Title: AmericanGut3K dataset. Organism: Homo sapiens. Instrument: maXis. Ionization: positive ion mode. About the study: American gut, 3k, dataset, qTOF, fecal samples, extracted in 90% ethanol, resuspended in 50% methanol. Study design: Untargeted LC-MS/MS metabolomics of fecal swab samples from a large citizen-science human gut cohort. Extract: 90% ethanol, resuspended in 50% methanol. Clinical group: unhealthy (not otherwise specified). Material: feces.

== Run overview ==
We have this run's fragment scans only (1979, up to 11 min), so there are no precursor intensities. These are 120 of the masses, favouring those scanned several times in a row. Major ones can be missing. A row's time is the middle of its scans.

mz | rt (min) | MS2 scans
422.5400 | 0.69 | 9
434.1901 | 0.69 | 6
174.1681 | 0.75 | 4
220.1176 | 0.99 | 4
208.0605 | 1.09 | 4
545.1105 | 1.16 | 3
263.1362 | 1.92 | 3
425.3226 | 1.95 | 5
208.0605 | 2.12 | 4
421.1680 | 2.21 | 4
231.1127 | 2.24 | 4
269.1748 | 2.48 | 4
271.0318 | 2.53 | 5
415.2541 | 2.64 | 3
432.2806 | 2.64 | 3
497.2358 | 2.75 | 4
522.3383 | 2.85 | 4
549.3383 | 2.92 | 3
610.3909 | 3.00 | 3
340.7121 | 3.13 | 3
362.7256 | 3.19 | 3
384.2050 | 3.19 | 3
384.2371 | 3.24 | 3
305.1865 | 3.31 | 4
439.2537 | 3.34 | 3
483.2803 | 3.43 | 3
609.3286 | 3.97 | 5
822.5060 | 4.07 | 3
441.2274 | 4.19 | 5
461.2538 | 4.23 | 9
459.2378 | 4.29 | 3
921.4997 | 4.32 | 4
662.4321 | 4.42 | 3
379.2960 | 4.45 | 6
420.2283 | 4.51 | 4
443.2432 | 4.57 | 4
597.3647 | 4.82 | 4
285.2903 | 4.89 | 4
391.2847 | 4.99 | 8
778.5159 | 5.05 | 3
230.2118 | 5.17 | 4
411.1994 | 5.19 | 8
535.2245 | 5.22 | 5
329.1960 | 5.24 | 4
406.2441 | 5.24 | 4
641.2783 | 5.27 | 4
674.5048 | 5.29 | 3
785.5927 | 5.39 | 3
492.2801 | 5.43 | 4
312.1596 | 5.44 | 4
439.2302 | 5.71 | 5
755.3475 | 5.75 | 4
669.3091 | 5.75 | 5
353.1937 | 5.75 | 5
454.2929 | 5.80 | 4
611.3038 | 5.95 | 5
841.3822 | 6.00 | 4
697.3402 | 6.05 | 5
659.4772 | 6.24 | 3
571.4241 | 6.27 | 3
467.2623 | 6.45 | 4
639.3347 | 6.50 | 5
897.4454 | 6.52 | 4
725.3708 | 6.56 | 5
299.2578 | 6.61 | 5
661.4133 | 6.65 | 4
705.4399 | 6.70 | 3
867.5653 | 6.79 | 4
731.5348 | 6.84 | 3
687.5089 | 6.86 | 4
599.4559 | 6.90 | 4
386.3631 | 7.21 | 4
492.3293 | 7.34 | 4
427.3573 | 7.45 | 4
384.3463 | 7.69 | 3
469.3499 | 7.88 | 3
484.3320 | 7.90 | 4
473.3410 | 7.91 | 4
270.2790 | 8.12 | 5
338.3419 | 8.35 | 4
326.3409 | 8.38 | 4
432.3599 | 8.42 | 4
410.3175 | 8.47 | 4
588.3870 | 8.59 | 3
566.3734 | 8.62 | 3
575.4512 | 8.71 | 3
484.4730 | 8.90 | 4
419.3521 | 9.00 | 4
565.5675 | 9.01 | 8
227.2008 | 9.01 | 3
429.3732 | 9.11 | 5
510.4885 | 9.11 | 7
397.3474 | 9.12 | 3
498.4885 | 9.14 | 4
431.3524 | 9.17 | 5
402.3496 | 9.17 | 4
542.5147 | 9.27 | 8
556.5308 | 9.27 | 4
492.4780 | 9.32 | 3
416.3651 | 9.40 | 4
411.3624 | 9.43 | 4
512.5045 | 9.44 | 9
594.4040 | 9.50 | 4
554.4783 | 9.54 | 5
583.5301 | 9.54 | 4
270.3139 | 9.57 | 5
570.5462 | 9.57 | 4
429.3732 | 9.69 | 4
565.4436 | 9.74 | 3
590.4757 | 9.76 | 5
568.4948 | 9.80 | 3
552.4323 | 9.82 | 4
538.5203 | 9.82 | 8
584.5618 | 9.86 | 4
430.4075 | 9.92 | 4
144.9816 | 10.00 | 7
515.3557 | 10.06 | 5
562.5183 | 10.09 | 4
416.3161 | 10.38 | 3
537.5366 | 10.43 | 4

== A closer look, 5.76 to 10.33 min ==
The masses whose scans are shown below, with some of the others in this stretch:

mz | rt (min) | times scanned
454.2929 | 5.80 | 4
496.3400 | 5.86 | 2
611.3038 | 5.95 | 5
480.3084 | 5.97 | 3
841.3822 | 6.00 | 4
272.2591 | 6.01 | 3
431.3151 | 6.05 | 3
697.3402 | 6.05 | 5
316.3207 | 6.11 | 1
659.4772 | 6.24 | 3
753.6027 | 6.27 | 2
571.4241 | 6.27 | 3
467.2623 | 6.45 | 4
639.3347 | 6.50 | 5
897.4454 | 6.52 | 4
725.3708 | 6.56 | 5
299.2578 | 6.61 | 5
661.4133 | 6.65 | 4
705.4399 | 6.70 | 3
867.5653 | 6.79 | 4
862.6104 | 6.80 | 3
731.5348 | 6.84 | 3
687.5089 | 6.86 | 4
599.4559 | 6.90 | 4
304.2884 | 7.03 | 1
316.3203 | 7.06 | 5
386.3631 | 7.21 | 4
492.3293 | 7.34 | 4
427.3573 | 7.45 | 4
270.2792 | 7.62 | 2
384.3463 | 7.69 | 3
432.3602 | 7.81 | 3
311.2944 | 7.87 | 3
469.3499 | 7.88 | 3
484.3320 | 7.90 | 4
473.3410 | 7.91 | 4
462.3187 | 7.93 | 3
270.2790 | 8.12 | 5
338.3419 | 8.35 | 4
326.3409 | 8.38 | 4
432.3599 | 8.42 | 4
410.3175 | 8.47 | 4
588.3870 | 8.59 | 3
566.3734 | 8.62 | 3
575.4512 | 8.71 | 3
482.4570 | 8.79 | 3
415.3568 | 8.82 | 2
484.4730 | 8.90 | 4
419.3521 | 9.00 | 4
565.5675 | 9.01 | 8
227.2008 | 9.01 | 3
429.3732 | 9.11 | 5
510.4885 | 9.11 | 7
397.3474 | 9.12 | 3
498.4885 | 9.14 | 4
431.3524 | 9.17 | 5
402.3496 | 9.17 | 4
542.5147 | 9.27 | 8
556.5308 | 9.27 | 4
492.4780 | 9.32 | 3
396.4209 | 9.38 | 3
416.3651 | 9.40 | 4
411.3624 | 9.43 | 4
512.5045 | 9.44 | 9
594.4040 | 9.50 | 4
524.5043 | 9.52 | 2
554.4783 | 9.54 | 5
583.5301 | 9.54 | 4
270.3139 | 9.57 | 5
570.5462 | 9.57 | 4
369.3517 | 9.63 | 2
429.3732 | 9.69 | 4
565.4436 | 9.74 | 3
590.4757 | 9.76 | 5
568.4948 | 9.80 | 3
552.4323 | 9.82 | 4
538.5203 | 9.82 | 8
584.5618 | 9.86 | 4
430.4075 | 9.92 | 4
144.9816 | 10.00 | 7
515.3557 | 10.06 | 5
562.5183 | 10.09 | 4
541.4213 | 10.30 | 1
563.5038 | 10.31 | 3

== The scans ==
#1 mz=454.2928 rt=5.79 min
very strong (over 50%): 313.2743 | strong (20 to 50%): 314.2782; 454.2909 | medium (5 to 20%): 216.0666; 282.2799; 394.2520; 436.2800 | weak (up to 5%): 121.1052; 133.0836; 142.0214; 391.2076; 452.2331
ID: Level 3: LPE 16:0 | C21H44NO7P | [M+H]+. Branching and the place of the chain on the backbone are not determined.

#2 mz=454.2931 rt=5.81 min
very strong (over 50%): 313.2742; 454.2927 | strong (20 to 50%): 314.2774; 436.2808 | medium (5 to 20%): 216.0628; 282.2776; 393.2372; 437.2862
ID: Fragments are those of a lysophosphatidylethanolamine. Mass fits LPE 16:0, C21H44NO7P, as [M+H]+. The spectrum gives chain length, not branching or attachment site.

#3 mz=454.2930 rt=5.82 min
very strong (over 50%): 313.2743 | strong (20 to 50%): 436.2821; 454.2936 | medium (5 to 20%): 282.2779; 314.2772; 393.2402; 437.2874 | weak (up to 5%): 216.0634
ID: [M+H]+ of LPE 16:0, C21H44NO7P (rule-based lipid annotation). Branching and the place of the chain on the backbone are not determined.

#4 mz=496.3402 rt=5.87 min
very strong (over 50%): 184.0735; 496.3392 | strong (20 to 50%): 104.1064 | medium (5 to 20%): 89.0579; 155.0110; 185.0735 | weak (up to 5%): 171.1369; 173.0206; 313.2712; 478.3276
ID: Fragments are those of a lysophosphatidylcholine. Mass fits LPC 16:0, C24H50NO7P, as [M+H]+. Branching and the place of the chain on the backbone are not determined.

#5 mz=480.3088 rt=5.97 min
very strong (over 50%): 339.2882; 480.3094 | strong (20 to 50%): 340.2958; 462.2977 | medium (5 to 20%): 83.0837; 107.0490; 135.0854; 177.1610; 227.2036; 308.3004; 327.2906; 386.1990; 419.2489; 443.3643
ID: Lipid: LPE 18:1 (C23H46NO7P, [M+H]+).

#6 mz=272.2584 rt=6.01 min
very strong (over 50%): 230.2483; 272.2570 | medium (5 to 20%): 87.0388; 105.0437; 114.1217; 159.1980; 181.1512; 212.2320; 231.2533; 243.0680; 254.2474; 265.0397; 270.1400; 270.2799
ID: Ion formula C16H34NO2+; adduct and structure open. Confidence 0.99.
Candidates for C16H33NO2 [M+H]+, with the chance of each:
  0.12 N-dodecyl-N-(2-hydroxyethyl)acetamide, CCCCCCCCCCCCN(CCO)C(C)=O
  0.88 something else

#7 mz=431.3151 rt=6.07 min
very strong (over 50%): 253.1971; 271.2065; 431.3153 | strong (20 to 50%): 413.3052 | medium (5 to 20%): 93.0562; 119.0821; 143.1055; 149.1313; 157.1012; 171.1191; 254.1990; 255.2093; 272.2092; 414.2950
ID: Ion formula C27H43O4+; adduct and structure open. Confidence 0.98.

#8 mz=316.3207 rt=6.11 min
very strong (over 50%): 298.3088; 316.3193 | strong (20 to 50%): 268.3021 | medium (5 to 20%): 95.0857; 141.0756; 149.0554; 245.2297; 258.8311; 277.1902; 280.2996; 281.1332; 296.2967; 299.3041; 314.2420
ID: Ion formula C19H42NO2+; adduct and structure open.

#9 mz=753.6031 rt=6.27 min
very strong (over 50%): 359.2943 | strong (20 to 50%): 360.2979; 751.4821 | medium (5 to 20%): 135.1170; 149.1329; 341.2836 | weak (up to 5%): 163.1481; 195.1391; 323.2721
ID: Ion formula C48H81O6+; adduct and structure open. Confidence 1.00. Likely class: Steroids and steroid derivatives.

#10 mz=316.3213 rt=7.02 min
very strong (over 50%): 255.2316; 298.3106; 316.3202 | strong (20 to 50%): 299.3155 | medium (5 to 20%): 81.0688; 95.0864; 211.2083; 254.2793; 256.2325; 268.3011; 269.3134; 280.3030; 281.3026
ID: Ion formula C19H42NO2+; adduct and structure open. Confidence 0.98.

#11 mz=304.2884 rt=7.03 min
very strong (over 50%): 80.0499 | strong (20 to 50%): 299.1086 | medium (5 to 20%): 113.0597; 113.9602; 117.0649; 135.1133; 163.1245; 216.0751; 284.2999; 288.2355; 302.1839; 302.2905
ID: By mass alone: 80.0499 C5H6N+. No formula scored well. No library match.

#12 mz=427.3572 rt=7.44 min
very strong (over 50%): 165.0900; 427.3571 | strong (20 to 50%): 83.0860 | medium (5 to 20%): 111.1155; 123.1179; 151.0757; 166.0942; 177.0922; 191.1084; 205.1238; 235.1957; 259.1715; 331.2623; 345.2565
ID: C29H47O2+; most likely C29H46O2 as [M+H]+. No structure assigned. Confidence 0.93. Likely class: Prenol lipids.
Candidates for C29H46O2 [M+H]+, with the chance of each:
  0.31 CC(C)=CCCC(C)=CCCC(C)CCCC1(C)CCc2c(C)c(O)c(C)c(C)c2O1
  0.13 C=CC(C(C)CCC=C(C)CCCC(C)C)C1(C)CCc2c(C)c(O)c(C)c(C)c2O1
  0.09 Cc1c(C)c2c(c(C)c1O)CCC(C)(CCCC(C)CC=CC(C)C=CCC(C)C)O2
  0.03 CC(C)=CCCC(C)CCCC(C)=CCCC1(C)CCc2c(C)c(O)c(C)c(C)c2O1 (in silico)
  0.44 something else

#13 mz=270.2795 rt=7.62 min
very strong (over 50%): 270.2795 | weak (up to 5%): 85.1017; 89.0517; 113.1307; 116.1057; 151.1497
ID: Ion formula C17H36NO+; adduct and structure open. Confidence 0.94.

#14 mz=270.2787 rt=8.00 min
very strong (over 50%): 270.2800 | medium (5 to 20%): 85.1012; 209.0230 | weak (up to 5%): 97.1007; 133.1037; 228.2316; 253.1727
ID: Ion formula C17H36NO+; adduct and structure open. Confidence 0.96.
Candidates for C17H35NO [M+H]+, with the chance of each:
  0.27 Capsi-amide, CC(=O)NCCCCCCCCCCCCC(C)C
  0.73 something else

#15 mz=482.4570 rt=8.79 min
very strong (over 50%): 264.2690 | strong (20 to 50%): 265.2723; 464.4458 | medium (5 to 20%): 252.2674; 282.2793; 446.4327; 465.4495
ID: Cer 18:1;O2/12:0, C30H59NO3, [M+H]+; ceramide by its class-specific fragments. Double-bond positions are not determined.

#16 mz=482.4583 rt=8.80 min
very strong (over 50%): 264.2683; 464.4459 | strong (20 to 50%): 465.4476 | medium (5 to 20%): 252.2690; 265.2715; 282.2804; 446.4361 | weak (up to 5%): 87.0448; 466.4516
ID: [M+H]+ of Cer 18:1;O2/12:0, C30H59NO3 (rule-based lipid annotation).

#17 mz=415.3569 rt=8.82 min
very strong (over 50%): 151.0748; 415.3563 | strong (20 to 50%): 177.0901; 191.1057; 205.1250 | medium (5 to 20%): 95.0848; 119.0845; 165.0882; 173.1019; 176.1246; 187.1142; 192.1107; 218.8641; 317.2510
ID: Ion formula C28H47O2+; adduct and structure open. Confidence 0.92. Likely class: Prenol lipids.
Candidates for C28H46O2 [M+H]+, with the chance of each:
  0.14 CC(C)=CCCC(C)CCCC(C)CCCC1(C)CCc2cc(O)c(C)c(C)c2O1
  0.12 CC(=CCCC1(C)CCc2cc(O)c(C)c(C)c2O1)CCCC(C)CCCC(C)C
  0.11 CC(=CCCC(C)CCCC1(C)CCc2cc(O)c(C)c(C)c2O1)CCCC(C)C
  0.09 CC(C)=CCCC(C)CCCC(C)CCCC1(C)CCc2c(C)c(O)cc(C)c2O1
  0.09 CC(=CCCC(C)CCCC1(C)CCc2c(C)c(O)cc(C)c2O1)CCCC(C)C
  0.45 something else

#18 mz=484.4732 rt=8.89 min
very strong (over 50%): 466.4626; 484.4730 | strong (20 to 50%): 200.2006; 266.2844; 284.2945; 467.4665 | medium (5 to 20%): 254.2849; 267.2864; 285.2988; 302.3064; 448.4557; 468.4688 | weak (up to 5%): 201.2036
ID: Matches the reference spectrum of Cer 30:0;O2: C30H61NO3, ion [M+H]+. (ceramide)

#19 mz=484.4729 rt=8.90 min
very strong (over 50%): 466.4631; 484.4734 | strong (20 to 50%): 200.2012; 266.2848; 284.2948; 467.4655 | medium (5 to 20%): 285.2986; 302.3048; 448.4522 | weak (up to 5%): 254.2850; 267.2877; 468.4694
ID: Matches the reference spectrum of Cer 30:0;O2: C30H61NO3, ion [M+H]+.

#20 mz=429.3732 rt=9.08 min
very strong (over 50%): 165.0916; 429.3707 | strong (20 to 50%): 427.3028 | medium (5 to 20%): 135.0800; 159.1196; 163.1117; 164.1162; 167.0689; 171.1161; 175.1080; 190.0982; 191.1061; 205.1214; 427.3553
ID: Ion formula C29H49O2+; adduct and structure open. Confidence 0.94.

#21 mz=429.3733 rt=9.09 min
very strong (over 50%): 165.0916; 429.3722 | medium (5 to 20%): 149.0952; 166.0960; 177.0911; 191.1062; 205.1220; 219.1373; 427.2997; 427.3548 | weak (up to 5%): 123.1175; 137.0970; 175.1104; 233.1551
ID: Ion formula C29H49O2+; adduct and structure open. Confidence 0.98. Likely class: Prenol lipids.
Candidates for C29H48O2 [M+H]+, with the chance of each:
  0.26 Cc1c(C)c2c(c(C)c1O)CCC(C)(C=CCC(C)CCCC(C)CCCC(C)C)O2
  0.74 something else

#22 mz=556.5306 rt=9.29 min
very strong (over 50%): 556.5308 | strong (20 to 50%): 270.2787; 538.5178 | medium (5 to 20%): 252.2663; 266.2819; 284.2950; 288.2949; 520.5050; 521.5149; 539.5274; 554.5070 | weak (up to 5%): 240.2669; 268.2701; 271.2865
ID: C34H70NO4+; most likely C34H69NO4 as [M+H]+. No structure assigned. Confidence 0.95. Likely class: Sphingolipids.

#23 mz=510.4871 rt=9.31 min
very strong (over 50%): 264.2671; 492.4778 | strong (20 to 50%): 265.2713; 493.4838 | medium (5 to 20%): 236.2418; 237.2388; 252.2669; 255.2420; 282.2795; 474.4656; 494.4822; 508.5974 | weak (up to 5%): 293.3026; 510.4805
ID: Cer 18:1;O2/14:0, C32H63NO3, [M+H]+; ceramide by its class-specific fragments. Double-bond positions are not determined.

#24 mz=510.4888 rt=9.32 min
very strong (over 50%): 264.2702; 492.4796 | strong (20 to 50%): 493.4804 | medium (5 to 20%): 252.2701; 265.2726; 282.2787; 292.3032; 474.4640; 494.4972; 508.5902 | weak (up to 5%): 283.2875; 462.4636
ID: [M+H]+ of Cer 18:1;O2/14:0, C32H63NO3 (rule-based lipid annotation). Double-bond positions are not determined.

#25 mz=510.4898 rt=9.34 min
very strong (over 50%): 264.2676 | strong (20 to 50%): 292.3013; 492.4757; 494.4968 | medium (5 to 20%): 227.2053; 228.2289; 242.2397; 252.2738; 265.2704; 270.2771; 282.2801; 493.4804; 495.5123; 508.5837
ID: Cer 18:1;O2/14:0, C32H63NO3, [M+H]+; ceramide by its class-specific fragments. Double-bond positions are not determined.

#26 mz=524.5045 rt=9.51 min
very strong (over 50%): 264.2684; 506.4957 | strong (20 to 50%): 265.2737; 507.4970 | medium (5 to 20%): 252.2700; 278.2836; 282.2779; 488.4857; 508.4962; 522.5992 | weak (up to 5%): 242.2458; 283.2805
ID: The fragments point to ceramide: Cer 18:1;O2/15:0, C33H65NO3, [M+H]+. Double-bond positions are not determined.

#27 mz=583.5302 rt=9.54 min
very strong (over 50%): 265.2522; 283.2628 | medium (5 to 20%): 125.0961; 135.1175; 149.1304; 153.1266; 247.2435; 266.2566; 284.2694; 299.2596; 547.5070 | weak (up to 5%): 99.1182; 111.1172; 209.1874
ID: C36H71O5+; most likely C36H70O5 as [M+H]+. No structure assigned. Confidence 0.96. Likely class: Fatty Acyls.
Candidates for C36H70O5 [M+H]+, with the chance of each:
  0.13 12-(12-hydroxyoctadecanoyloxy)octadecanoic acid, CCCCCCC(O)CCCCCCCCCCC(=O)OC(CCCCCC)CCCCCCCCCCC(=O)O
  0.06 12-(7-hydroxyoctadecanoyloxy)octadecanoic acid, CCCCCCCCCCCC(O)CCCCCC(=O)OC(CCCCCC)CCCCCCCCCCC(=O)O
  0.81 something else

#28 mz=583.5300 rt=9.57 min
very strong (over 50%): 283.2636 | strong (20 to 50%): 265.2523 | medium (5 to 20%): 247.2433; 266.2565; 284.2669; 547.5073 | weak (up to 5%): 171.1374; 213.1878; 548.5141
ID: C36H71O5+; most likely C36H70O5 as [M+H]+. No structure assigned. Confidence 0.98.
Candidates for C36H70O5 [M+H]+, with the chance of each:
  0.13 12-(12-hydroxyoctadecanoyloxy)octadecanoic acid, CCCCCCC(O)CCCCCCCCCCC(=O)OC(CCCCCC)CCCCCCCCCCC(=O)O
  0.06 12-(7-hydroxyoctadecanoyloxy)octadecanoic acid, CCCCCCCCCCCC(O)CCCCCC(=O)OC(CCCCCC)CCCCCCCCCCC(=O)O
  0.81 something else

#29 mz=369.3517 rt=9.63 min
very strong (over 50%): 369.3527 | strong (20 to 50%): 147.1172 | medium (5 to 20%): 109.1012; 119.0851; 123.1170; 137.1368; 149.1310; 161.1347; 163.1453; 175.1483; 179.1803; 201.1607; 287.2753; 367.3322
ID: Ion formula C27H45+; adduct and structure open. Confidence 0.97. Likely class: Steroids and steroid derivatives. Possibly formed in the source.

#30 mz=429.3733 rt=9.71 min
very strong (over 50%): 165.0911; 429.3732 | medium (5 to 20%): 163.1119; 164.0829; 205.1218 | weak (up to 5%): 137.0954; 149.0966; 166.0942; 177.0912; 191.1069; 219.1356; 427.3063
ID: Ion formula C29H49O2+; adduct and structure open. Confidence 0.96. Likely class: Prenol lipids.

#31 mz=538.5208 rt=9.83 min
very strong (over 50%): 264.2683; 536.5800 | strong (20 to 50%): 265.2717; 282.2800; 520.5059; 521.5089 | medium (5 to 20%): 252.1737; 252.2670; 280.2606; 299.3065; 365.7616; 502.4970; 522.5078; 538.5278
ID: Fragments are those of a ceramide. Mass fits Cer 18:1;O2/16:0, C34H67NO3, as [M+H]+. Double-bond positions are not determined.

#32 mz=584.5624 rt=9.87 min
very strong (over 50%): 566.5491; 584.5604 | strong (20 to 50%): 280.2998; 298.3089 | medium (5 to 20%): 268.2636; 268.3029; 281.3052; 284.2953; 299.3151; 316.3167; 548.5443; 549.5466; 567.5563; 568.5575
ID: C36H74NO4+; most likely C36H73NO4 as [M+H]+. No structure assigned. Confidence 0.95. Likely class: Sphingolipids.

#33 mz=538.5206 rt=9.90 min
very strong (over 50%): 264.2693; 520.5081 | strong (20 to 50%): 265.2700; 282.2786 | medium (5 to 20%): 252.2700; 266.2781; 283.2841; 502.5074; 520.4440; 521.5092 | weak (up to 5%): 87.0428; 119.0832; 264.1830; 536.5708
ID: [M+H]+ of Cer 18:1;O2/16:0, C34H67NO3 (rule-based lipid annotation).

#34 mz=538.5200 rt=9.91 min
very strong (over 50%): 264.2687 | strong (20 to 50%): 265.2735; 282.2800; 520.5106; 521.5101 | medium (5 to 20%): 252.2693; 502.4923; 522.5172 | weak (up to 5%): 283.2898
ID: Level 3: Cer 18:1;O2/16:0 | C34H67NO3 | [M+H]+.

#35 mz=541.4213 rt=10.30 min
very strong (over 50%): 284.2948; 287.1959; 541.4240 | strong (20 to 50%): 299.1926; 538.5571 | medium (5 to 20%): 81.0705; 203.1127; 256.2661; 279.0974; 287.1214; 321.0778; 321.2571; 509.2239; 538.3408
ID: Ion formula probably C30H57N2O6+. Confidence 0.58.

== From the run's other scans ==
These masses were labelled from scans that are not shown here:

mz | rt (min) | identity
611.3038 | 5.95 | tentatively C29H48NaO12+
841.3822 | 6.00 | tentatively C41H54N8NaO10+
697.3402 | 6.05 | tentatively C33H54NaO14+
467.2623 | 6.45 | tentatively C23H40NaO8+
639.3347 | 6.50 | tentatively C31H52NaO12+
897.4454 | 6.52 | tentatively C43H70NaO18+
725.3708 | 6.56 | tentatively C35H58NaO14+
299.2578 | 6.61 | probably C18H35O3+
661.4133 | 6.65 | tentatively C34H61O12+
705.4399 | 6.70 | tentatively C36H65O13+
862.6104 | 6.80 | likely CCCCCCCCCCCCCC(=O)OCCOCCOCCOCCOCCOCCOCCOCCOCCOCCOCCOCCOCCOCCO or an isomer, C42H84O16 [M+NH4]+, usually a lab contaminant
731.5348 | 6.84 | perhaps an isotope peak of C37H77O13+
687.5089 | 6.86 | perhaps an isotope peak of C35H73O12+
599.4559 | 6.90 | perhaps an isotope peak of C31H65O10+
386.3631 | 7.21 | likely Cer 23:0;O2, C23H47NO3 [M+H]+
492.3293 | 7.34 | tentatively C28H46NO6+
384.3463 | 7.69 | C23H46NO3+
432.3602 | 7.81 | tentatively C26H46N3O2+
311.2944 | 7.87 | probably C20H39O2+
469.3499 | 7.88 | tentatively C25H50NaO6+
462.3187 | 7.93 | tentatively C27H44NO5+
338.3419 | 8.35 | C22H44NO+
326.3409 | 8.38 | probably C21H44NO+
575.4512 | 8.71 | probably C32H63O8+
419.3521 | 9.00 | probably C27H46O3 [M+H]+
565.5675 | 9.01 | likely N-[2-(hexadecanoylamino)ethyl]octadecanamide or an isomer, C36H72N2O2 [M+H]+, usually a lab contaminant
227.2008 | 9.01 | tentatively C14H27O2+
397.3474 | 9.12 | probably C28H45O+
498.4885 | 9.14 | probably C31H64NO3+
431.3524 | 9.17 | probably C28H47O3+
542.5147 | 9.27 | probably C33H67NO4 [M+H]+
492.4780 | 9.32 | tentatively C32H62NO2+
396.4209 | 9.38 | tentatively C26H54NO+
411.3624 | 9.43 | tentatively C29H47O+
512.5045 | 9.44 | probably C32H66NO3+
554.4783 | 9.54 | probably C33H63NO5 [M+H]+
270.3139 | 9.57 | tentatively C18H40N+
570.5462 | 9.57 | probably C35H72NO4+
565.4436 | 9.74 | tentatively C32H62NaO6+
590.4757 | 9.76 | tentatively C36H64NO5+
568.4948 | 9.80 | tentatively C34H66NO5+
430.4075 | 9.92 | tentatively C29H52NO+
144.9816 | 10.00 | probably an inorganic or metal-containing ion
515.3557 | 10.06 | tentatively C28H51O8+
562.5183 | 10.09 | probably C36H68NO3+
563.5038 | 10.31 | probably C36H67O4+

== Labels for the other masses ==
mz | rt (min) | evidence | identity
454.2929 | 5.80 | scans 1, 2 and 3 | LPE 16:0, C21H44NO7P [M+H]+
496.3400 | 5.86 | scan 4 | LPC 16:0, C24H50NO7P [M+H]+
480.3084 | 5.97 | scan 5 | LPE 18:1, C23H46NO7P [M+H]+
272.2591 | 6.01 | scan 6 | C16H34NO2+
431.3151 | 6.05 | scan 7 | C27H43O4+
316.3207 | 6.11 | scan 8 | probably C19H42NO2+
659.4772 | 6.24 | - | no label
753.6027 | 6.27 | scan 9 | C48H81O6+
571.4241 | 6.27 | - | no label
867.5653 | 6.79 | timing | probably [M+Na]+ of the molecule that gives 862.6104 (C42H84O16), usually a lab contaminant
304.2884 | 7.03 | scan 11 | no label
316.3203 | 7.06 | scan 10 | C19H42NO2+
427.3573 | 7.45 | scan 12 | probably C29H46O2 [M+H]+
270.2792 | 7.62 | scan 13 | C17H36NO+
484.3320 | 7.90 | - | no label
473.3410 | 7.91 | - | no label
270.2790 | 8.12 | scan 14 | C17H36NO+
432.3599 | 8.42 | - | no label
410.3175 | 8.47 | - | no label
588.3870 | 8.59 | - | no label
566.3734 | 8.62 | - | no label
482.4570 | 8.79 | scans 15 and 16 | Cer 18:1;O2/12:0, C30H59NO3 [M+H]+
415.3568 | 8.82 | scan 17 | C28H47O2+
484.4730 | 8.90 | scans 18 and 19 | putatively Cer 30:0;O2, C30H61NO3 [M+H]+
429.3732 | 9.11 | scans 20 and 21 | C29H49O2+
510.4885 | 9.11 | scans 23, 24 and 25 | Cer 18:1;O2/14:0, C32H63NO3 [M+H]+
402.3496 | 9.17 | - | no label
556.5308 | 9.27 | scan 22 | probably C34H69NO4 [M+H]+
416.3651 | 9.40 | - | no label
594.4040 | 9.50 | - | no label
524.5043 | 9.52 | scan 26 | Cer 18:1;O2/15:0, C33H65NO3 [M+H]+
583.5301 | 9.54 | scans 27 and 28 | probably C36H70O5 [M+H]+
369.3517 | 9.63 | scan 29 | C27H45+
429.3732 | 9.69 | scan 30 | C29H49O2+
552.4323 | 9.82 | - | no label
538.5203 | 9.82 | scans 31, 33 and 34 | Cer 18:1;O2/16:0, C34H67NO3 [M+H]+
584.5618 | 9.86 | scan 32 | probably C36H73NO4 [M+H]+
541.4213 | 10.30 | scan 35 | tentatively C30H57N2O6+

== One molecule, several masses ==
- At 6.80 min, 2 masses probably come from one molecule, likely CCCCCCCCCCCCCC(=O)OCCOCCOCCOCCOCCOCCOCCOCCOCCOCCOCCOCCOCCOCCO or an isomer (C42H84O16), usually a lab contaminant: 862.6104 [M+NH4]+ and 867.5653 [M+Na]+.